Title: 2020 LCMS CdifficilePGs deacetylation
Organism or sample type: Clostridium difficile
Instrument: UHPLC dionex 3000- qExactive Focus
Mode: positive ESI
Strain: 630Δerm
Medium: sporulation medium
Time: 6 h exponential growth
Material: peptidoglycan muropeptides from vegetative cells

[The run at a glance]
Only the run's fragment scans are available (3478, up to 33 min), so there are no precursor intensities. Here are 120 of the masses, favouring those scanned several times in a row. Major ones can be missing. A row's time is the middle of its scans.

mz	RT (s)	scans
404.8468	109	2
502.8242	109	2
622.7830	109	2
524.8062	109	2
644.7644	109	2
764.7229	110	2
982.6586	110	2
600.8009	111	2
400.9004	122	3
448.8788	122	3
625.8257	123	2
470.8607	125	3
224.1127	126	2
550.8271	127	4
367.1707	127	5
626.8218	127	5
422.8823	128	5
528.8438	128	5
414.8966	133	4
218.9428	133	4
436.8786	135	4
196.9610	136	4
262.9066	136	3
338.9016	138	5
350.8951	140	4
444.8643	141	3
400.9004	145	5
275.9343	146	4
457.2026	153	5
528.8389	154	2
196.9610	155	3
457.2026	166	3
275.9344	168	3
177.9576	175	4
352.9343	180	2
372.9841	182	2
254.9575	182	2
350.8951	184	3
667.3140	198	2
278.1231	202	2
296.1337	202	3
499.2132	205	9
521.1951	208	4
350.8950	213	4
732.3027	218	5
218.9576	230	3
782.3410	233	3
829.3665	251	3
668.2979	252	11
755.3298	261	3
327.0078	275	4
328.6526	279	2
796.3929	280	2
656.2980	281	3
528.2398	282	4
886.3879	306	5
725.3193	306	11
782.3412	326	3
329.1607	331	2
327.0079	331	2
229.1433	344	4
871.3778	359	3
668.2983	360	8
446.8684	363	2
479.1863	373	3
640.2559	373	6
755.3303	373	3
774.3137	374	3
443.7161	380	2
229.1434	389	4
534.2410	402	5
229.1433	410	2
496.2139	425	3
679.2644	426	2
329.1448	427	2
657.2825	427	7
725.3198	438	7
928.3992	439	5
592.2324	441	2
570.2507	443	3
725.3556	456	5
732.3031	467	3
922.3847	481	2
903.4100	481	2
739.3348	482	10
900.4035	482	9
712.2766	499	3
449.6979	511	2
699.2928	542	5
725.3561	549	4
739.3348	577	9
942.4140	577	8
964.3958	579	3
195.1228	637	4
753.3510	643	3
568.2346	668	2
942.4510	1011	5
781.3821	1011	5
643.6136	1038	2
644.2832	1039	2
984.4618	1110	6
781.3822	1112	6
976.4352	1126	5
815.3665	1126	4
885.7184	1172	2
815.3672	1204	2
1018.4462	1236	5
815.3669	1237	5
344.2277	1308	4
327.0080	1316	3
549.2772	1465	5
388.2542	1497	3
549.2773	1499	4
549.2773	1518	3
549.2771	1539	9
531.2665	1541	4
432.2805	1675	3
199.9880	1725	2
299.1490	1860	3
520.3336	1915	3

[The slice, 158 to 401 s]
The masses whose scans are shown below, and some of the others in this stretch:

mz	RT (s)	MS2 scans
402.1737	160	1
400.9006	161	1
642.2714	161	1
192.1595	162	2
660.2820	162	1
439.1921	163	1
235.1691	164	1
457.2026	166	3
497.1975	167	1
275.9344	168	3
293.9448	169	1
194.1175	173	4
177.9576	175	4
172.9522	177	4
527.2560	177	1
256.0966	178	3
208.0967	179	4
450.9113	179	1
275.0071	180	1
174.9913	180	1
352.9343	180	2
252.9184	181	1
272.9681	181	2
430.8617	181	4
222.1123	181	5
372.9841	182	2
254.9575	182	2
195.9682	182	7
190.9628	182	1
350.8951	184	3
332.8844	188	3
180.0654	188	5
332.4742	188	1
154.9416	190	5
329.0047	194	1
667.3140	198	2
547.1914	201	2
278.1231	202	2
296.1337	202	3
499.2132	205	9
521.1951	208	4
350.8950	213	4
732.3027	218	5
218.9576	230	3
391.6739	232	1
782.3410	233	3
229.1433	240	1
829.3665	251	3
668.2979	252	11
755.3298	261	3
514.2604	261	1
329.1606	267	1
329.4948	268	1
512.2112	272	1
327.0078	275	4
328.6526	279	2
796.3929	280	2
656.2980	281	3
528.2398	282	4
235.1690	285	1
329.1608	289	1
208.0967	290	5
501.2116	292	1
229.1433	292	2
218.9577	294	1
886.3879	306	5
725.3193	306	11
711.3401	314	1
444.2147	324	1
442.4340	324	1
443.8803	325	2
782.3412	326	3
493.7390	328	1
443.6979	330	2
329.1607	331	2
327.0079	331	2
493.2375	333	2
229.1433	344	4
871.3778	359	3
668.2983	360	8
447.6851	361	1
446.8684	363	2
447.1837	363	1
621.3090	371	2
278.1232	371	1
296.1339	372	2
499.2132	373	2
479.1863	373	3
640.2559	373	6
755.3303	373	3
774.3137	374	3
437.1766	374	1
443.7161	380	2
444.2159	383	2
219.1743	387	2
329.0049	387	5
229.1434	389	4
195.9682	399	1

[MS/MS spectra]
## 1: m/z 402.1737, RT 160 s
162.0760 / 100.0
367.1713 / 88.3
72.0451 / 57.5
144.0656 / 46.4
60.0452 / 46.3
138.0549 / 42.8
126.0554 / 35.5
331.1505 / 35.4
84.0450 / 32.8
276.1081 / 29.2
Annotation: Low-mass fragments fit 144.0656 C6H10NO3+, 138.0549 C7H8NO2+, 126.0554 C6H8NO2+, 84.0450 C4H6NO+. Commonly read as 84.0450 (glutamate or glutamine fragment), though other structures fit.

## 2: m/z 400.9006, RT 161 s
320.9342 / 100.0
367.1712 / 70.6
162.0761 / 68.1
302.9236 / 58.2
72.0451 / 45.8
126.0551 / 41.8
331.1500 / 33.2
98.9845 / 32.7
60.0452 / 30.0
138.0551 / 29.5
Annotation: Reads as inorganic or metal-containing ion. This scan alone may not settle the call. (p = 0.78)

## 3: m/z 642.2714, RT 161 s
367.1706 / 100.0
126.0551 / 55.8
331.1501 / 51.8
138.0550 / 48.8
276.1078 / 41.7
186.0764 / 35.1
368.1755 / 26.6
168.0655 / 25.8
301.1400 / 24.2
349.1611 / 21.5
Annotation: Low-mass fragments fit 168.0655 C8H10NO3+, 138.0550 C7H8NO2+, 126.0551 C6H8NO2+.

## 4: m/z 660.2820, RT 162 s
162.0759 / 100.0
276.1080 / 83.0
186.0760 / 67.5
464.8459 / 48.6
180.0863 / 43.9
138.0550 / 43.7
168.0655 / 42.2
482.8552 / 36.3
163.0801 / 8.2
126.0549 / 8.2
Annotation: Low-mass fragments fit 168.0655 C8H10NO3+, 138.0550 C7H8NO2+, 126.0549 C6H8NO2+.

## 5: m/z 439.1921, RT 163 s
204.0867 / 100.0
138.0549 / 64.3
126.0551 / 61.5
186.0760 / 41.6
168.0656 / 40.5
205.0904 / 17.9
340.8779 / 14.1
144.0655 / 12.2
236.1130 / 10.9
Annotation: Low-mass fragments fit 168.0656 C8H10NO3+, 144.0655 C6H10NO3+, 138.0549 C7H8NO2+, 126.0551 C6H8NO2+.

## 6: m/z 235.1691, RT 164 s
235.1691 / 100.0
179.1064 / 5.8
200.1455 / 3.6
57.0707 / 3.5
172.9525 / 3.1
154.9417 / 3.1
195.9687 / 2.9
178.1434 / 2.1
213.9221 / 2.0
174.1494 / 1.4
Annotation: Mass differences fit C4H8 to 179.1064.

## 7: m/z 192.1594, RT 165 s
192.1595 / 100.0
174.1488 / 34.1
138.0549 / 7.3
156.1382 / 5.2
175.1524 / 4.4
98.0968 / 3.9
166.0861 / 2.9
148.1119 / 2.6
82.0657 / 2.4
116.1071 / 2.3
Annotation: C9H22NO3+; most likely C9H21NO3 as [M+H]+. No structure assigned. (p = 0.87).
Chance of each structure for C9H21NO3 [M+H]+: Triisopropanolamine, CC(O)CN(CC(C)O)CC(C)O (0.24) | something else (0.76)
Fragment ions: 192.1595 = precursor | 174.1488 = C9H20NO2+ loss of H2O | 156.1382 = C9H18NO+ loss of 2 H2O | 116.1071 = C6H14NO+ loss of C3H8O2 | 98.0968 = C6H12N+ | 82.0657 = C5H8N+

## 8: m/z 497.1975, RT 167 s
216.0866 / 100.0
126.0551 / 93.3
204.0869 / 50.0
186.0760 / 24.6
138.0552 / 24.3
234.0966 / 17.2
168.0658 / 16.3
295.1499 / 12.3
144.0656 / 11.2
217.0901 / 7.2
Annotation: Low-mass fragments fit 168.0658 C8H10NO3+, 144.0656 C6H10NO3+, 138.0552 C7H8NO2+, 126.0551 C6H8NO2+.

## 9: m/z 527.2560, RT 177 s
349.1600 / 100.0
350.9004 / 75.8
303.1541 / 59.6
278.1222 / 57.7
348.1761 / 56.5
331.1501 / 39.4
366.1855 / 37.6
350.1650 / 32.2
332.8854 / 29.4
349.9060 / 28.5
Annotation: Unknown.

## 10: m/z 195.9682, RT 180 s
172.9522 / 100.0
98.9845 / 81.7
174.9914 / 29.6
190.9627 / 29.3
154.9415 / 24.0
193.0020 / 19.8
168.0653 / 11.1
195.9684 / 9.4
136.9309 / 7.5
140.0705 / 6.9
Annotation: Unknown.

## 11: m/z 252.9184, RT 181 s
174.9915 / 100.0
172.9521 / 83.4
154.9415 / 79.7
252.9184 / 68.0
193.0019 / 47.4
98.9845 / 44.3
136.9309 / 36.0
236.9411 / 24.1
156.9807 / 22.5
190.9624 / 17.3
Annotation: No confident match or formula.

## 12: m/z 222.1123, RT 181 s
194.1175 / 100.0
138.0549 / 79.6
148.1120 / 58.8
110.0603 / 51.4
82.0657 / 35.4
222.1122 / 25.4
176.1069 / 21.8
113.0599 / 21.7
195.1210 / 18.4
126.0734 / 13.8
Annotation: C12H16NO3+; most likely C12H15NO3 as [M+H]+. No structure assigned. (p = 0.82).
Fragment ions: 222.1122 = precursor | 194.1175 = C11H16NO2+ loss of CO | 176.1069 = C11H14NO+ loss of CH2O2 | 148.1120 = C10H14N+ loss of C2H2O3 | 138.0549 = C7H8NO2+ loss of C5H8O | 113.0599 = C6H9O2+ | 110.0603 = C6H8NO+ | 82.0657 = C5H8N+

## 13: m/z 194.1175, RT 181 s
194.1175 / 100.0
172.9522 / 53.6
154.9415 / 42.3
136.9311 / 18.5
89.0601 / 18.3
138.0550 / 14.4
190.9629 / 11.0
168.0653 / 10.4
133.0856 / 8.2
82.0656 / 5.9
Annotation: C11H16NO2+; most likely C11H15NO2 as [M+H]+. No structure assigned. Some main peaks are unassigned, so the spectrum may be mixed.

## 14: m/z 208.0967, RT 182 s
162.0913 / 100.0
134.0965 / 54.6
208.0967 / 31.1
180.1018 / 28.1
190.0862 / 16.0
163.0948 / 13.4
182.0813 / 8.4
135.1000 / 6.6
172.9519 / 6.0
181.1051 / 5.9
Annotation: C11H14NO3+; most likely C11H13NO3 as [M+H]+. No structure assigned. (p = 0.77).
Fragment ions: 208.0967 = precursor | 190.0862 = C11H12NO2+ loss of H2O | 182.0813 = C9H12NO3+ loss of C2H2 | 180.1018 = C10H14NO2+ loss of CO | 162.0913 = C10H12NO+ loss of CH2O2 | 134.0965 = C9H12N+ loss of C2H2O3

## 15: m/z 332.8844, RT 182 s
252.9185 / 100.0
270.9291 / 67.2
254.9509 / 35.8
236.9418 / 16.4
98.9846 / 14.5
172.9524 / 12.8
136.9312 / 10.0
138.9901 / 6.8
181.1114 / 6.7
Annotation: Reads as inorganic or metal-containing ion. (p = 0.80)

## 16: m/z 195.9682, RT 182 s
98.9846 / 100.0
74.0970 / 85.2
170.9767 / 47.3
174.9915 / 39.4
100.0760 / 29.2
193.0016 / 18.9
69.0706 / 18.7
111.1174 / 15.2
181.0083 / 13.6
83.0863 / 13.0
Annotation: No confident match or formula.

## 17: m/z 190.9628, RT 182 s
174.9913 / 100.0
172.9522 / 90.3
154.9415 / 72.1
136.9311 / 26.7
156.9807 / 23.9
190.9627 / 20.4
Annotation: Reads as inorganic or metal-containing ion. (p = 0.80)

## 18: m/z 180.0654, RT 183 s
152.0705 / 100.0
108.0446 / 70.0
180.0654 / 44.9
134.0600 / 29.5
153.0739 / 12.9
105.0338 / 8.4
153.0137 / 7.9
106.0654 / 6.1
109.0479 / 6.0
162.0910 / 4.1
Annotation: C9H10NO3+; most likely C9H9NO3 as [M+H]+. No structure assigned. (p = 0.90).
Fragment ions: 180.0654 = precursor | 152.0705 = C8H10NO2+ loss of CO | 134.0600 = C8H8NO+ loss of CH2O2 | 108.0446 = C6H6NO+ loss of C3H4O2 | 106.0654 = C7H8N+ loss of C2H2O3 | 105.0338 = C7H5O+ loss of C2H5NO2

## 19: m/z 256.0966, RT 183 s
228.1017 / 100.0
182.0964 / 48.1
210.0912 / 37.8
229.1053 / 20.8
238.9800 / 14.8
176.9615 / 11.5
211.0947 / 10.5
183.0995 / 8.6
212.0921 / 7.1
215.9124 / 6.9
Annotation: Best ion formula, uncertain: C15H14NO3+. (p = 0.77).
Fragment ions: 228.1017 = C14H14NO2+ loss of CO | 210.0912 = C14H12NO+ loss of CH2O2 | 182.0964 = C13H12N+ loss of C2H2O3

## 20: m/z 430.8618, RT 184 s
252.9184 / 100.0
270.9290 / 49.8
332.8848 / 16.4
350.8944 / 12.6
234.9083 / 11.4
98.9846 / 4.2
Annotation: Reads as inorganic or metal-containing ion. (p = 0.80)

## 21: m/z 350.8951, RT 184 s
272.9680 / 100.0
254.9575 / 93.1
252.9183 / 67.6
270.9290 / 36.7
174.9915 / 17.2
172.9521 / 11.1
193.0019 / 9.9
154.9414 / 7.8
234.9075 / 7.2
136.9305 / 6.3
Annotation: Reads as inorganic or metal-containing ion. (p = 0.80)

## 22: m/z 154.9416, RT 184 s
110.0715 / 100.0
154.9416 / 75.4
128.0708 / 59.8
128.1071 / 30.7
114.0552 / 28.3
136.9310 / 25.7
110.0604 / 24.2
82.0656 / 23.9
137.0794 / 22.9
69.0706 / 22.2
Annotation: Mass differences fit H2O to 136.9310.

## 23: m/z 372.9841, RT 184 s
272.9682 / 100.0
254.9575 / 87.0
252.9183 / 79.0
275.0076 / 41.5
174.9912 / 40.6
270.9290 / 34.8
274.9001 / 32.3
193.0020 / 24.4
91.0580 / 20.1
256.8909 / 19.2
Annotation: Reads as inorganic or metal-containing ion. (p = 0.80)

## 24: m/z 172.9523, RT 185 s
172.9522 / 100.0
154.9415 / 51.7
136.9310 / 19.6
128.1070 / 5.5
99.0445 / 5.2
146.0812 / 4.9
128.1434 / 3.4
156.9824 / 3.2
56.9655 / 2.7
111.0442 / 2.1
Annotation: Mass differences fit H2O to 154.9415, 2 H2O to 136.9310.

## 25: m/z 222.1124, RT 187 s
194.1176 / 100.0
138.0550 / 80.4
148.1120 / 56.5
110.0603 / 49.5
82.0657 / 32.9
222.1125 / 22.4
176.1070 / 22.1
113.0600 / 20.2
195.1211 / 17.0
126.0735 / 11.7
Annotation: C12H16NO3+; most likely C12H15NO3 as [M+H]+. No structure assigned. (p = 0.82).
Fragment ions: 222.1125 = precursor | 194.1176 = C11H16NO2+ loss of CO | 176.1070 = C11H14NO+ loss of CH2O2 | 148.1120 = C10H14N+ loss of C2H2O3 | 138.0550 = C7H8NO2+ loss of C5H8O | 113.0600 = C6H9O2+ | 110.0603 = C6H8NO+ | 82.0657 = C5H8N+

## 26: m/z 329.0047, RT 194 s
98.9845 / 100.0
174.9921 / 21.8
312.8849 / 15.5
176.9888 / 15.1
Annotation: C10H14KN2O4S2+; most likely C10H14N2O4S2 as [M+K]+. No structure assigned. (p = 0.99). Class: Benzene and substituted derivatives.
Fragment ions: 176.9888 = C6H6KN2S+ | 98.9845 = C2H4KO2+

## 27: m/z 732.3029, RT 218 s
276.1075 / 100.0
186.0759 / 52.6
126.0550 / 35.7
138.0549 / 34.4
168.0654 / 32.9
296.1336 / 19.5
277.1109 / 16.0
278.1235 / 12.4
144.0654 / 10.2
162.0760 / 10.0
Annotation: Level 4: C37H42FN7O6S | [M+H]+.
Fragment ions: 296.1336 = C12H23FNO4S+ | 144.0654 = C6H10NO3+ | 138.0549 = C7H8NO2+ | 126.0550 = C6H8NO2+

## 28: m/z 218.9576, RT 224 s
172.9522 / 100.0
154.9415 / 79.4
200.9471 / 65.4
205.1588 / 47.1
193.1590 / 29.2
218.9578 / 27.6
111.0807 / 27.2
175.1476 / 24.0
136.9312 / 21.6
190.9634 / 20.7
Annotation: Mass differences fit H2O to 200.9471, CH2O2 to 172.9522, CH2O2 + H2O to 154.9415.

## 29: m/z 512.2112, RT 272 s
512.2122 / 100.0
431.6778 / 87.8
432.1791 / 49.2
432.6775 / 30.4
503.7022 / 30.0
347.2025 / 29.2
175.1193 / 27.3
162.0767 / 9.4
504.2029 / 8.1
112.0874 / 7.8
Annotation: Low-mass fragments fit 162.0767 C6H12NO4+, 112.0874 C5H10N3+.

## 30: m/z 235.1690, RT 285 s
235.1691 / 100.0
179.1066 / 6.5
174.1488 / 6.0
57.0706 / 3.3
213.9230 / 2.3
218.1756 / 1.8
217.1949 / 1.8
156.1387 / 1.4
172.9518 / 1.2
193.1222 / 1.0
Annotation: Unknown.

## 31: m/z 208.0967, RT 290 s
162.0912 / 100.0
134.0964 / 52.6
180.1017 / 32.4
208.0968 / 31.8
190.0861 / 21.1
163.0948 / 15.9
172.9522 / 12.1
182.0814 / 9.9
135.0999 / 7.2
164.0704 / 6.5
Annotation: Ion formula C11H14NO3+; adduct and structure open. (p = 0.91).
Fragment ions: 208.0968 = precursor | 190.0861 = C11H12NO2+ loss of H2O | 182.0814 = C9H12NO3+ loss of C2H2 | 180.1017 = C10H14NO2+ loss of CO | 164.0704 = C9H10NO2+ loss of C2H4O | 162.0912 = C10H12NO+ loss of CH2O2 | 134.0964 = C9H12N+ loss of C2H2O3

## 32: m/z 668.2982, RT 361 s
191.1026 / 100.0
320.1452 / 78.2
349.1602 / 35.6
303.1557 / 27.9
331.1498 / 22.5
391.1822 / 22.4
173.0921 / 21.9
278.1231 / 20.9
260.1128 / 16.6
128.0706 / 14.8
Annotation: Formula only (level 4): ion C31H39FN9O7+; adduct uncertain.
Fragment ions: 191.1026 = C7H15N2O4+ | 173.0921 = C7H13N2O3+ | 128.0706 = C6H10NO2+

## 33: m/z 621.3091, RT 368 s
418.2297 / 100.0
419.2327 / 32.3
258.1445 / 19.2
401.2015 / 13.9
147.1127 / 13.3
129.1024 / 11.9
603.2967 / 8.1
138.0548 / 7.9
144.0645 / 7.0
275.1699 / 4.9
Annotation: Level 4: C30H37FN10O4 | [M+H]+.
Fragment ions: 603.2967 = C30H36FN10O3+ loss of H2O | 147.1127 = C6H15N2O2+ | 138.0548 = C7H8NO2+ | 129.1024 = C6H13N2O+

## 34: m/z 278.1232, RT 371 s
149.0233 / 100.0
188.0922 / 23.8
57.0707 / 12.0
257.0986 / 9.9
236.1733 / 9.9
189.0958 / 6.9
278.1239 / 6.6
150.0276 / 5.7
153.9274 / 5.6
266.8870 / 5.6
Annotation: No annotation.

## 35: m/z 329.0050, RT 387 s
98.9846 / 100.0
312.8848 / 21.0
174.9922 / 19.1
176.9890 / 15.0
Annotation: C10H14KN2O4S2+; most likely C10H14N2O4S2 as [M+K]+. No structure assigned. (p = 0.99).
Fragment ions: 176.9890 = C6H6KN2S+ | 98.9846 = C2H4KO2+

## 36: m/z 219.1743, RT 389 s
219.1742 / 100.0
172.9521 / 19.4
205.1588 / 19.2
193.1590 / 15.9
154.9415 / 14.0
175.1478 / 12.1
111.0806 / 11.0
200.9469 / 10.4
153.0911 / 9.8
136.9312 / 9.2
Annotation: Ion formula C15H23O+; adduct and structure open. (p = 0.92).
Fragment ions: 219.1742 = precursor | 205.1588 = C14H21O+ loss of CH2 | 193.1590 = C13H21O+ loss of C2H2 | 175.1478 = C13H19+ loss of C2H4O | 111.0806 = C7H11O+

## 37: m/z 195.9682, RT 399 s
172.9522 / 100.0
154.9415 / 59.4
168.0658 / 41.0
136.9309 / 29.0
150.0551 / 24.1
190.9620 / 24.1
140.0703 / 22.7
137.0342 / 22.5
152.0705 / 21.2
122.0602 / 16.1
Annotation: Unassigned.

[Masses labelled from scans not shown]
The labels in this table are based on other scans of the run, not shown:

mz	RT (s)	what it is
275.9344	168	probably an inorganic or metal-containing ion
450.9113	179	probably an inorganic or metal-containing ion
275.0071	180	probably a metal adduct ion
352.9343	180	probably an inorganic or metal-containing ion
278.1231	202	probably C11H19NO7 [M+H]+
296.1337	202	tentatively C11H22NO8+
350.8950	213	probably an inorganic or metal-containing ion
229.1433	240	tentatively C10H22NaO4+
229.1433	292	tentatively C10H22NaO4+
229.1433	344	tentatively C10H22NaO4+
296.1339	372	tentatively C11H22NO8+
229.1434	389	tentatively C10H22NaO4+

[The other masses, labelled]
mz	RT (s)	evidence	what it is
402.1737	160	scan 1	unknown
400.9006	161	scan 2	probably an inorganic or metal-containing ion
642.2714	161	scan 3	unknown
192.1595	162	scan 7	probably C9H21NO3 [M+H]+
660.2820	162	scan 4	unknown
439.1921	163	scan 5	unknown
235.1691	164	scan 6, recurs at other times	unknown (perhaps background, or a peak's tail)
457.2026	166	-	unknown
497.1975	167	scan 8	unknown
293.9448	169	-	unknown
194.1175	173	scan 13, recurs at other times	probably C11H15NO2 [M+H]+ (the spectrum may be mixed) (perhaps background, or a peak's tail)
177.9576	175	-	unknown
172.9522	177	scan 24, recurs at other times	unknown (perhaps background, or a peak's tail)
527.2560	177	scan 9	unknown
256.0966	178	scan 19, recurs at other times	tentatively C15H14NO3+ (perhaps background, or a peak's tail)
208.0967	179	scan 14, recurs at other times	probably C11H13NO3 [M+H]+ (perhaps background, or a peak's tail)
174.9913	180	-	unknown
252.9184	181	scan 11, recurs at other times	unknown (perhaps background, or a peak's tail)
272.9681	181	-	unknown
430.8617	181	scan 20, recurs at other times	probably an inorganic or metal-containing ion (perhaps background, or a peak's tail)
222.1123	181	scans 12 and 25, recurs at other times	probably C12H15NO3 [M+H]+ (perhaps background, or a peak's tail)
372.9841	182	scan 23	probably an inorganic or metal-containing ion
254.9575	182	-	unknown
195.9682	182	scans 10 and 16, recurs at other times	unknown (perhaps background, or a peak's tail)
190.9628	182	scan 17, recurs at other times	probably an inorganic or metal-containing ion (perhaps background, or a peak's tail)
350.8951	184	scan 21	probably an inorganic or metal-containing ion
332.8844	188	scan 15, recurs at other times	probably an inorganic or metal-containing ion (perhaps background, or a peak's tail)
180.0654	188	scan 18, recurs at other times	probably C9H9NO3 [M+H]+ (perhaps background, or a peak's tail)
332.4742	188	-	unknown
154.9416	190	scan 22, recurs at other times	unknown (perhaps background, or a peak's tail)
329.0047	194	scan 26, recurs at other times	probably C10H14N2O4S2 [M+K]+ (perhaps background, or a peak's tail)
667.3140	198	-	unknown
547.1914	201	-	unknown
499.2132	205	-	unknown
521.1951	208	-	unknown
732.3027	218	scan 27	probably C37H42FN7O6S [M+H]+
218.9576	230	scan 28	unknown
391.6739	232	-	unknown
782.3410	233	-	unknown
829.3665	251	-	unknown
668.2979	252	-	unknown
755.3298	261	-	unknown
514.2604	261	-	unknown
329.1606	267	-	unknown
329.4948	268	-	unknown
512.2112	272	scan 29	unknown
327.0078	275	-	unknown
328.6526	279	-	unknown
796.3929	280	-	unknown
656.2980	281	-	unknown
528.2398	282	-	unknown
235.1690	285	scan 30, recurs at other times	unknown (perhaps background, or a peak's tail)
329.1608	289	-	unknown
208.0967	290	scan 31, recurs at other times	C11H14NO3+ (perhaps background, or a peak's tail)
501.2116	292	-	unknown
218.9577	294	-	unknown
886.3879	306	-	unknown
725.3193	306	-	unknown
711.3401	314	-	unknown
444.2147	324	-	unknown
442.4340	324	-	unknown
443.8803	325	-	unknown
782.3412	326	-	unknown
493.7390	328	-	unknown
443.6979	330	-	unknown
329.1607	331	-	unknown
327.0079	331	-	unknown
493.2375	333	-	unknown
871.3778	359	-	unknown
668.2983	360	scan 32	C31H39FN9O7+
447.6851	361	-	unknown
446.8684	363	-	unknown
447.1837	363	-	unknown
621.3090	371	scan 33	probably C30H37FN10O4 [M+H]+
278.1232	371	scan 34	unknown
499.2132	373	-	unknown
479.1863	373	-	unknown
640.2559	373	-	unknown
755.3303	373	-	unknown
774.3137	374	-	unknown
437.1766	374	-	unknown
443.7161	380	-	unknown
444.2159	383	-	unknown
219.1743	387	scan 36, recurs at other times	C15H23O+ (perhaps background, or a peak's tail)
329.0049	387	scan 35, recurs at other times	probably C10H14N2O4S2 [M+K]+ (perhaps background, or a peak's tail)
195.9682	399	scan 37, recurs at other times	unknown (perhaps background, or a peak's tail)